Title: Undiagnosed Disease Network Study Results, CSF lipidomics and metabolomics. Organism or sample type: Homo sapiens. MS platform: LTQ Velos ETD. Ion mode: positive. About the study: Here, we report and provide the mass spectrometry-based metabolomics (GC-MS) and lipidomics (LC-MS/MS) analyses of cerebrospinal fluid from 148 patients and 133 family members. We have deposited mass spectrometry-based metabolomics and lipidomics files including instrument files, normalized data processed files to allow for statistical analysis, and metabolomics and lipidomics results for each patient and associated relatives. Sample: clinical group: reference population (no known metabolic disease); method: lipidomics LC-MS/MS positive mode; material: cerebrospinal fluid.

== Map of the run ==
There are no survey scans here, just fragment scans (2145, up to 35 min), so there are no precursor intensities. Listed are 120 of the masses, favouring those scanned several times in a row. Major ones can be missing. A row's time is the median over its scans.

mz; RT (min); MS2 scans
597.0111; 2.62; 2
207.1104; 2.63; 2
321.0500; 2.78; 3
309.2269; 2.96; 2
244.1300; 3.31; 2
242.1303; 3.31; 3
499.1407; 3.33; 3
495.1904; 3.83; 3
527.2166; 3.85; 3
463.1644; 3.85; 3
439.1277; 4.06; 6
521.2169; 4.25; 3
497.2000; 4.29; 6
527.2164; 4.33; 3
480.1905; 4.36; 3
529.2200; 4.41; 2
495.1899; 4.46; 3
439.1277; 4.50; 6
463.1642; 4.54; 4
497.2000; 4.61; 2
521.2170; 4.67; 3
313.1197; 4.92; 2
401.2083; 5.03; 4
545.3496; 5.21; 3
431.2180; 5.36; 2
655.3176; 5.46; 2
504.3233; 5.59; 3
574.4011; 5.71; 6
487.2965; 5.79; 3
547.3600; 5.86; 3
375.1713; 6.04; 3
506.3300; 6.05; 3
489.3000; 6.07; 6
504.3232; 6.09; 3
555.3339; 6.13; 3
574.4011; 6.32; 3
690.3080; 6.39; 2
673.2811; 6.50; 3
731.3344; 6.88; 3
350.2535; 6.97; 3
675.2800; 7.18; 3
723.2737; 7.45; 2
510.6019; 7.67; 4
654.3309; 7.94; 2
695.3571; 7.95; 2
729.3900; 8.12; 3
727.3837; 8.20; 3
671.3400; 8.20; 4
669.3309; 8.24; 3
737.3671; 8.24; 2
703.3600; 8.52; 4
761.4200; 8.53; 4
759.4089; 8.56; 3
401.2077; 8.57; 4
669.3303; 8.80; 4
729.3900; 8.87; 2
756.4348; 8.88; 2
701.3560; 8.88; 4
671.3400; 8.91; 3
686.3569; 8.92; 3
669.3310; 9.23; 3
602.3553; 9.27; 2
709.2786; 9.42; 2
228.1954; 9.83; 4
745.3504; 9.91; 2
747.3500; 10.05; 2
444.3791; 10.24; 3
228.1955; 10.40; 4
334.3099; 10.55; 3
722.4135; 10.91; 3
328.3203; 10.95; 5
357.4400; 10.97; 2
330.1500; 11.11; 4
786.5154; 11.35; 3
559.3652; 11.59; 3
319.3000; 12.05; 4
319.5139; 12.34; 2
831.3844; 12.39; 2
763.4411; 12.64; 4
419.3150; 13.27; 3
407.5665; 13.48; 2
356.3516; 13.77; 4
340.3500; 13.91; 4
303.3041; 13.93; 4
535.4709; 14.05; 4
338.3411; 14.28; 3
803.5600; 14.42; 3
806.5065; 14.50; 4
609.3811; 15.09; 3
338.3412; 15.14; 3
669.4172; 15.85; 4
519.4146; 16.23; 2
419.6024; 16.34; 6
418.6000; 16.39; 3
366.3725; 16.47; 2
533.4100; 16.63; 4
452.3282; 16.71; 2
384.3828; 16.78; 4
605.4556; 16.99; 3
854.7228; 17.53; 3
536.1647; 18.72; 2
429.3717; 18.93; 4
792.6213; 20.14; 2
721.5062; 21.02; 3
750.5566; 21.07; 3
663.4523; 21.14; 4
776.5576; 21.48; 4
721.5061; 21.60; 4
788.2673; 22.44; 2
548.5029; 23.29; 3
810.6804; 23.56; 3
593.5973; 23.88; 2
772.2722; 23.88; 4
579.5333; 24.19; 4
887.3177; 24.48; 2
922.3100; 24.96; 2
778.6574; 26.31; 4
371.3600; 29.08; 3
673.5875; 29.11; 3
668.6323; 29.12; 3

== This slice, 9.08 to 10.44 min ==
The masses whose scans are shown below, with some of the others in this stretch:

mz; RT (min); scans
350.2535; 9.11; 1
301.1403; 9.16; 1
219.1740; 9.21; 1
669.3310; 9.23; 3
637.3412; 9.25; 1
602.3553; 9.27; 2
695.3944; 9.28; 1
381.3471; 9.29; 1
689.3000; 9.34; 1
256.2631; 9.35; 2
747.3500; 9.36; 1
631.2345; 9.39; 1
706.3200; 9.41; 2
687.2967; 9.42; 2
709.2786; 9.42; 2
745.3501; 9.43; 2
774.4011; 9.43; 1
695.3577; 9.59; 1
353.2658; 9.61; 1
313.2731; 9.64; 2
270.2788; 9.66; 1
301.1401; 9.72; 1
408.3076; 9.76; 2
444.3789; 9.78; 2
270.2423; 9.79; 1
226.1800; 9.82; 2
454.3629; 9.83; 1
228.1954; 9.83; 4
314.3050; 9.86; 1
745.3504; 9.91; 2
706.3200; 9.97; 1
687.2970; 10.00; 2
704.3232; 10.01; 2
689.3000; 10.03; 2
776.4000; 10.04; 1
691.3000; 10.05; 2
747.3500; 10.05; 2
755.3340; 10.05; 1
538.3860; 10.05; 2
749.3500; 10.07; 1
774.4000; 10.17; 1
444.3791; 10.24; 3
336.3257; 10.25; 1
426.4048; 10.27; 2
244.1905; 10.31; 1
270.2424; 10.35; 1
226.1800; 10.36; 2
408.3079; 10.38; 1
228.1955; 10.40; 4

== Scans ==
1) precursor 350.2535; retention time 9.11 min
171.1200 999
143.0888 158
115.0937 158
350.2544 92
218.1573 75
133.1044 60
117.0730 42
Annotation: Formula candidates: C18H40NOS2+, score 0.17.

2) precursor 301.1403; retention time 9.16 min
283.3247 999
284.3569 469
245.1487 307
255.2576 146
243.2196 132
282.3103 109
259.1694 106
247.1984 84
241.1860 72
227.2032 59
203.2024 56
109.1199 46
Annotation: The ion is C16H22NaO4+. Another ion of the same compound would help confirm this.

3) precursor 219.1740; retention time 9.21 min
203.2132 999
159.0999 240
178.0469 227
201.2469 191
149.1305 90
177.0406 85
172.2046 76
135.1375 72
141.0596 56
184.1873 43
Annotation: Ion formula probably C15H23O+. This scan alone may not settle the call. Much of the strong signal is not assigned to this ion.

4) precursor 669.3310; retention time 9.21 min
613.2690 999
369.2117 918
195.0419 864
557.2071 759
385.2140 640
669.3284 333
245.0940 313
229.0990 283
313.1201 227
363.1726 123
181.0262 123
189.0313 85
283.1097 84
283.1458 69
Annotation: Precursor loses C4H8 to 613.2690. Formula candidates: C34H55O9P2+, score 0.13.

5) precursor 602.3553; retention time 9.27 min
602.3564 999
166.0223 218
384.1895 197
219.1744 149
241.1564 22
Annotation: [M+Na]+ of C34H49N3O5, probably Cn1c(=O)n(Cc2cc(C(C)(C)C)c(O)c(C(C)(C)C)c2)c(=O)n(Cc2cc(C(C)(C)C)c(O)c(C(C)(C)C)c2)c1=O. Class: Benzene and substituted derivatives.
Structure candidates for C34H49N3O5 [M+Na]+, most likely first:
- Cn1c(=O)n(Cc2cc(C(C)(C)C)c(O)c(C(C)(C)C)c2)c(=O)n(Cc2cc(C(C)(C)C)c(O)c(C(C)(C)C)c2)c1=O: 77%
- something else: 23%
Peaks:
- 602.3564 precursor
- 384.1895 C19H27N3NaO4+
- 241.1564 C15H22NaO+
- 219.1744 C15H23O+
- 166.0223 C4H5N3NaO3+

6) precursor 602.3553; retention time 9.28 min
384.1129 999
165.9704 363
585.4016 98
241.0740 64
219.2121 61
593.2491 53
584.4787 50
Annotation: The ion is C34H49N3NaO5+. This scan alone may not settle the call.

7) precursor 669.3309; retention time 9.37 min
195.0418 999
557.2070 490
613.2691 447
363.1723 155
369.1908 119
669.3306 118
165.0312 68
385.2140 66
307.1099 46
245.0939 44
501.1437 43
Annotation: Precursor loses C4H8 to 613.2691. Formula candidates: C34H55O9P2+, score 0.21.

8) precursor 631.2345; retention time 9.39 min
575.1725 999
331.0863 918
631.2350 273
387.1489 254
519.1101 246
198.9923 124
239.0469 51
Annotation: Precursor loses C4H8 to 575.1725. Formula candidates: C36H41O6P2+, score 0.12.

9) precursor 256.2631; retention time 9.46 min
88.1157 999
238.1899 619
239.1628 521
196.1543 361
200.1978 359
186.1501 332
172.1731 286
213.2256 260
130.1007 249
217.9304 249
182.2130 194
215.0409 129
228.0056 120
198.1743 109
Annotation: Ion formula probably C16H34NO+.

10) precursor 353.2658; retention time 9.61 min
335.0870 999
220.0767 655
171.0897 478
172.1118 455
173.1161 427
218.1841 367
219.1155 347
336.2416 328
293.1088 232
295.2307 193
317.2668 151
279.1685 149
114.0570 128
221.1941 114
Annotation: Ion formula probably C19H38NaO4+. Another ion of the same compound would help confirm this.

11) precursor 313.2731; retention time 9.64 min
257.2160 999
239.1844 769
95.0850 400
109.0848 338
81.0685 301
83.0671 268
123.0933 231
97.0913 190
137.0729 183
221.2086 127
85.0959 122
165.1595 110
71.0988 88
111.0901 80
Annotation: Ion formula probably C19H37O3+. Much of the strong signal is not assigned to this ion.

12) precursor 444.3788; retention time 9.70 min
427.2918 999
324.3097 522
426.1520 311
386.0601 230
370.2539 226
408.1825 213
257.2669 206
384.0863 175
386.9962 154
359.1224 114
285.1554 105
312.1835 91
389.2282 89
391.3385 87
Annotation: Ion formula probably C24H50N3O4+. This scan alone may not settle the call.

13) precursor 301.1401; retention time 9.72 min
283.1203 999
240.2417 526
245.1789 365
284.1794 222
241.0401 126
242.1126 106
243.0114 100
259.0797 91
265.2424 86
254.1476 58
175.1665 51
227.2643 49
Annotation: Ion formula probably C16H22NaO4+. This scan alone may not settle the call.

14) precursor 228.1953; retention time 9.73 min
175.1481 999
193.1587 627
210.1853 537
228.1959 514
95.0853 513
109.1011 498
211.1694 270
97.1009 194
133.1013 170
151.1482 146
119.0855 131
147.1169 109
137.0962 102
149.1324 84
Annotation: The ion is C13H26NO2+. Class: Fatty Acyls.
Peaks:
- 228.1959 precursor
- 211.1694 C13H23O2+
- 210.1853 C13H24NO+
- 193.1587 C13H21O+
- 175.1481 C13H19+
- 151.1482 C11H19+
- 149.1324 C11H17+
- 147.1169 C11H15+
- 133.1013 C10H13+
- 119.0855 C9H11+
- 109.1011 C8H13+
- 97.1009 C7H13+
- 95.0853 C7H11+

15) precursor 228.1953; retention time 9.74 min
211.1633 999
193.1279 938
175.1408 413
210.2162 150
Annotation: The ion is C13H26NO2+. This scan alone may not settle the call. Much of the strong signal is not assigned to this ion.

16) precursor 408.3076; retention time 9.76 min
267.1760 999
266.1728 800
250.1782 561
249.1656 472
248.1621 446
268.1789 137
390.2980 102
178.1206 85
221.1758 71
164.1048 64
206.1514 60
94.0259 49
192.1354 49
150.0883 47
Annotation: Ion formula probably C22H43NNaO4+. Another ion of the same compound would help confirm this.
Peaks:
- 390.2980 C22H41NNaO3+
- 266.1728 C13H25NNaO3+
- 250.1782 C13H25NNaO2+
- 248.1621 C13H23NNaO2+
- 206.1514 C11H21NNaO+
- 192.1354 C10H19NNaO+
- 178.1206 C9H17NNaO+
- 164.1048 C8H15NNaO+
- 150.0883 C7H13NNaO+
- 94.0259 C3H5NNaO+

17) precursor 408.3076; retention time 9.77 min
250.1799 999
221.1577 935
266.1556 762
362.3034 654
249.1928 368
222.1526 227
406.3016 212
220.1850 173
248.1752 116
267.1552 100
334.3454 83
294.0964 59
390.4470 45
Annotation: Ion formula probably C22H43NNaO4+. Another ion of the same compound would help confirm this. Much of the strong signal is not assigned to this ion.

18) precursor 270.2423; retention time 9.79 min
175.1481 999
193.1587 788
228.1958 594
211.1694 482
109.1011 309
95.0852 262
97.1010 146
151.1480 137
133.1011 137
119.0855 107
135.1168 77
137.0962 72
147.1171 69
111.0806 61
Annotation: The ion is C16H32NO2+.
Peaks:
- 228.1958 C13H26NO2+
- 211.1694 C13H23O2+
- 193.1587 C13H21O+
- 175.1481 C13H19+
- 151.1480 C11H19+
- 147.1171 C11H15+
- 137.0962 C9H13O+
- 135.1168 C10H15+
- 133.1011 C10H13+
- 119.0855 C9H11+
- 111.0806 C7H11O+
- 109.1011 C8H13+
- 97.1010 C7H13+
- 95.0852 C7H11+

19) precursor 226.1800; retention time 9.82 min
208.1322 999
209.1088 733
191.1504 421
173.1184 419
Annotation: The ion is C13H24NO2+. This scan alone may not settle the call. Much of the strong signal is not assigned to this ion.

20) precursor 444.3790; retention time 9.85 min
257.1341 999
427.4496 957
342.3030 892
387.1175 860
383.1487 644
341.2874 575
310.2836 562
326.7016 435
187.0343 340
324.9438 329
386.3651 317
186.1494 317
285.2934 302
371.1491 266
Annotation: Ion formula probably C24H50N3O4+. This scan alone may not settle the call. Much of the strong signal is not assigned to this ion.

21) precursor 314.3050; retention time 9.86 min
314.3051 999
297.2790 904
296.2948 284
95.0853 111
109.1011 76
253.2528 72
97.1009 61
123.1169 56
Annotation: Neutral formula C19H39NO2 ([M+H]+); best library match Heptadecanoyl Ethanolamide, SMILES CCCCCCCCCCCCCCCCC(=O)NCCO. In shorthand, NAE 17:0. The spectrum does not place double bonds or branches.
Peaks:
- 314.3051 precursor
- 297.2790 C19H37O2+
- 296.2948 C19H38NO+
- 253.2528 C17H33O+
- 123.1169 C9H15+
- 109.1011 C8H13+
- 97.1009 C7H13+
- 95.0853 C7H11+

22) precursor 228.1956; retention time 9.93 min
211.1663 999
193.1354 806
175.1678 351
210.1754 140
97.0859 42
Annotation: The ion is C13H26NO2+. This scan alone may not settle the call.

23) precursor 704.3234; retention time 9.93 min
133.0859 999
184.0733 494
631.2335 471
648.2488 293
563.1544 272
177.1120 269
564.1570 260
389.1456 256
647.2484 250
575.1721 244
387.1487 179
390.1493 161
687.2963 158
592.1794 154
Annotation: Precursor loses NH3 to 687.2963. Small ions: 133.0859 C6H13O3+. Formula candidates: C34H51NNaO13+, score 0.12.

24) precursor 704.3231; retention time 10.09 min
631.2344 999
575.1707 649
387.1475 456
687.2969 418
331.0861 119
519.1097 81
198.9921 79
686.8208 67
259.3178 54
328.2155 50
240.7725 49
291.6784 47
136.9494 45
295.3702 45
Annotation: Precursor loses NH3 to 687.2969.

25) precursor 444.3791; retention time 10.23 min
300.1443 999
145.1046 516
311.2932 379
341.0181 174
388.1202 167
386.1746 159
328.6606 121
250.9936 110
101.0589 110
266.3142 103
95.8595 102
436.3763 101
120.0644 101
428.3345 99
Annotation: Likely siloxane background ion. This scan alone may not settle the call.

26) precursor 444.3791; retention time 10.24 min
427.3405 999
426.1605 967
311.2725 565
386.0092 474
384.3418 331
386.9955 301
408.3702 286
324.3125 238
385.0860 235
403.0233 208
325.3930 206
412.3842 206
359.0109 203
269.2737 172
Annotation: Likely siloxane background ion. This scan alone may not settle the call.

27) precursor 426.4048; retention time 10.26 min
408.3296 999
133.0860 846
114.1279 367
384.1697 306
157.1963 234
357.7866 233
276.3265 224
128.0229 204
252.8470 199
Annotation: Small ions: 133.0860 C6H13O3+, 114.1279 C7H16N+.

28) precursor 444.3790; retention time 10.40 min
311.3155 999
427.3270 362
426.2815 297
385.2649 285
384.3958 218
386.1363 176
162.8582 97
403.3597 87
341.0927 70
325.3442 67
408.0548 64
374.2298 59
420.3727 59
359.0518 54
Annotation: Likely siloxane background ion. This scan alone may not settle the call.

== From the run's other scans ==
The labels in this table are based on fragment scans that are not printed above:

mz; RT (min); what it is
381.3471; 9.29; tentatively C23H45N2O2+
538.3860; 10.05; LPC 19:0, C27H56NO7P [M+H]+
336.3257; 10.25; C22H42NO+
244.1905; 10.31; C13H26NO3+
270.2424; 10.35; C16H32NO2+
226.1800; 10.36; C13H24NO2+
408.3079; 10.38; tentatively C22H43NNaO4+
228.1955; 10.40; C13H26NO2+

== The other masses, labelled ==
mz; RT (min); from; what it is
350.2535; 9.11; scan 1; unknown
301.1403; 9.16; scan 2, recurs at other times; probably C16H22NaO4+ (perhaps background, or a peak's tail)
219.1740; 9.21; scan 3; tentatively C15H23O+ (the spectrum may be mixed)
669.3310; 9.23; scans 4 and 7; unknown
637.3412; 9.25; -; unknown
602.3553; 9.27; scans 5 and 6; likely Cn1c(=O)n(Cc2cc(C(C)(C)C)c(O)c(C(C)(C)C)c2)c(=O)n(Cc2cc(C(C)(C)C)c(O)c(C(C)(C)C)c2)c1=O, C34H49N3O5 [M+Na]+, usually a lab contaminant
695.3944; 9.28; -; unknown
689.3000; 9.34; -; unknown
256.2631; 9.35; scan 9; tentatively C16H34NO+
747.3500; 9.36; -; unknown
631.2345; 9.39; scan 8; unknown
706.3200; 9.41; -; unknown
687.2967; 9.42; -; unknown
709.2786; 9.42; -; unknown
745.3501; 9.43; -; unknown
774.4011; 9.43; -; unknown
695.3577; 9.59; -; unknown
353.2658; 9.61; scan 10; tentatively C19H38NaO4+
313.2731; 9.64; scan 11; tentatively C19H37O3+ (the spectrum may be mixed)
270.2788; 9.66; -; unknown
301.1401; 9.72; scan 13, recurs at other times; tentatively C16H22NaO4+ (perhaps background, or a peak's tail)
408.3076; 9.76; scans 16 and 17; tentatively C22H43NNaO4+
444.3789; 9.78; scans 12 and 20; tentatively C24H50N3O4+
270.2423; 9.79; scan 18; C16H32NO2+
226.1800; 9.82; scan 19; probably C13H24NO2+ (the spectrum may be mixed)
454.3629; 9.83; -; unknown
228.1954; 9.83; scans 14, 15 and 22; C13H26NO2+
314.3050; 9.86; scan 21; putatively Heptadecanoyl Ethanolamide or an isomer, C19H39NO2 [M+H]+
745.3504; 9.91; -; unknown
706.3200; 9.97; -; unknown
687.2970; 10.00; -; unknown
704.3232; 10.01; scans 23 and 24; unknown
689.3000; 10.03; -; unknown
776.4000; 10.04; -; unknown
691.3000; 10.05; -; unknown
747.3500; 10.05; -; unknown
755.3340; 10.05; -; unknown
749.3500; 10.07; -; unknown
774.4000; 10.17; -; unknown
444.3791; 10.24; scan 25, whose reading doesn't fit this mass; unknown
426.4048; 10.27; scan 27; unknown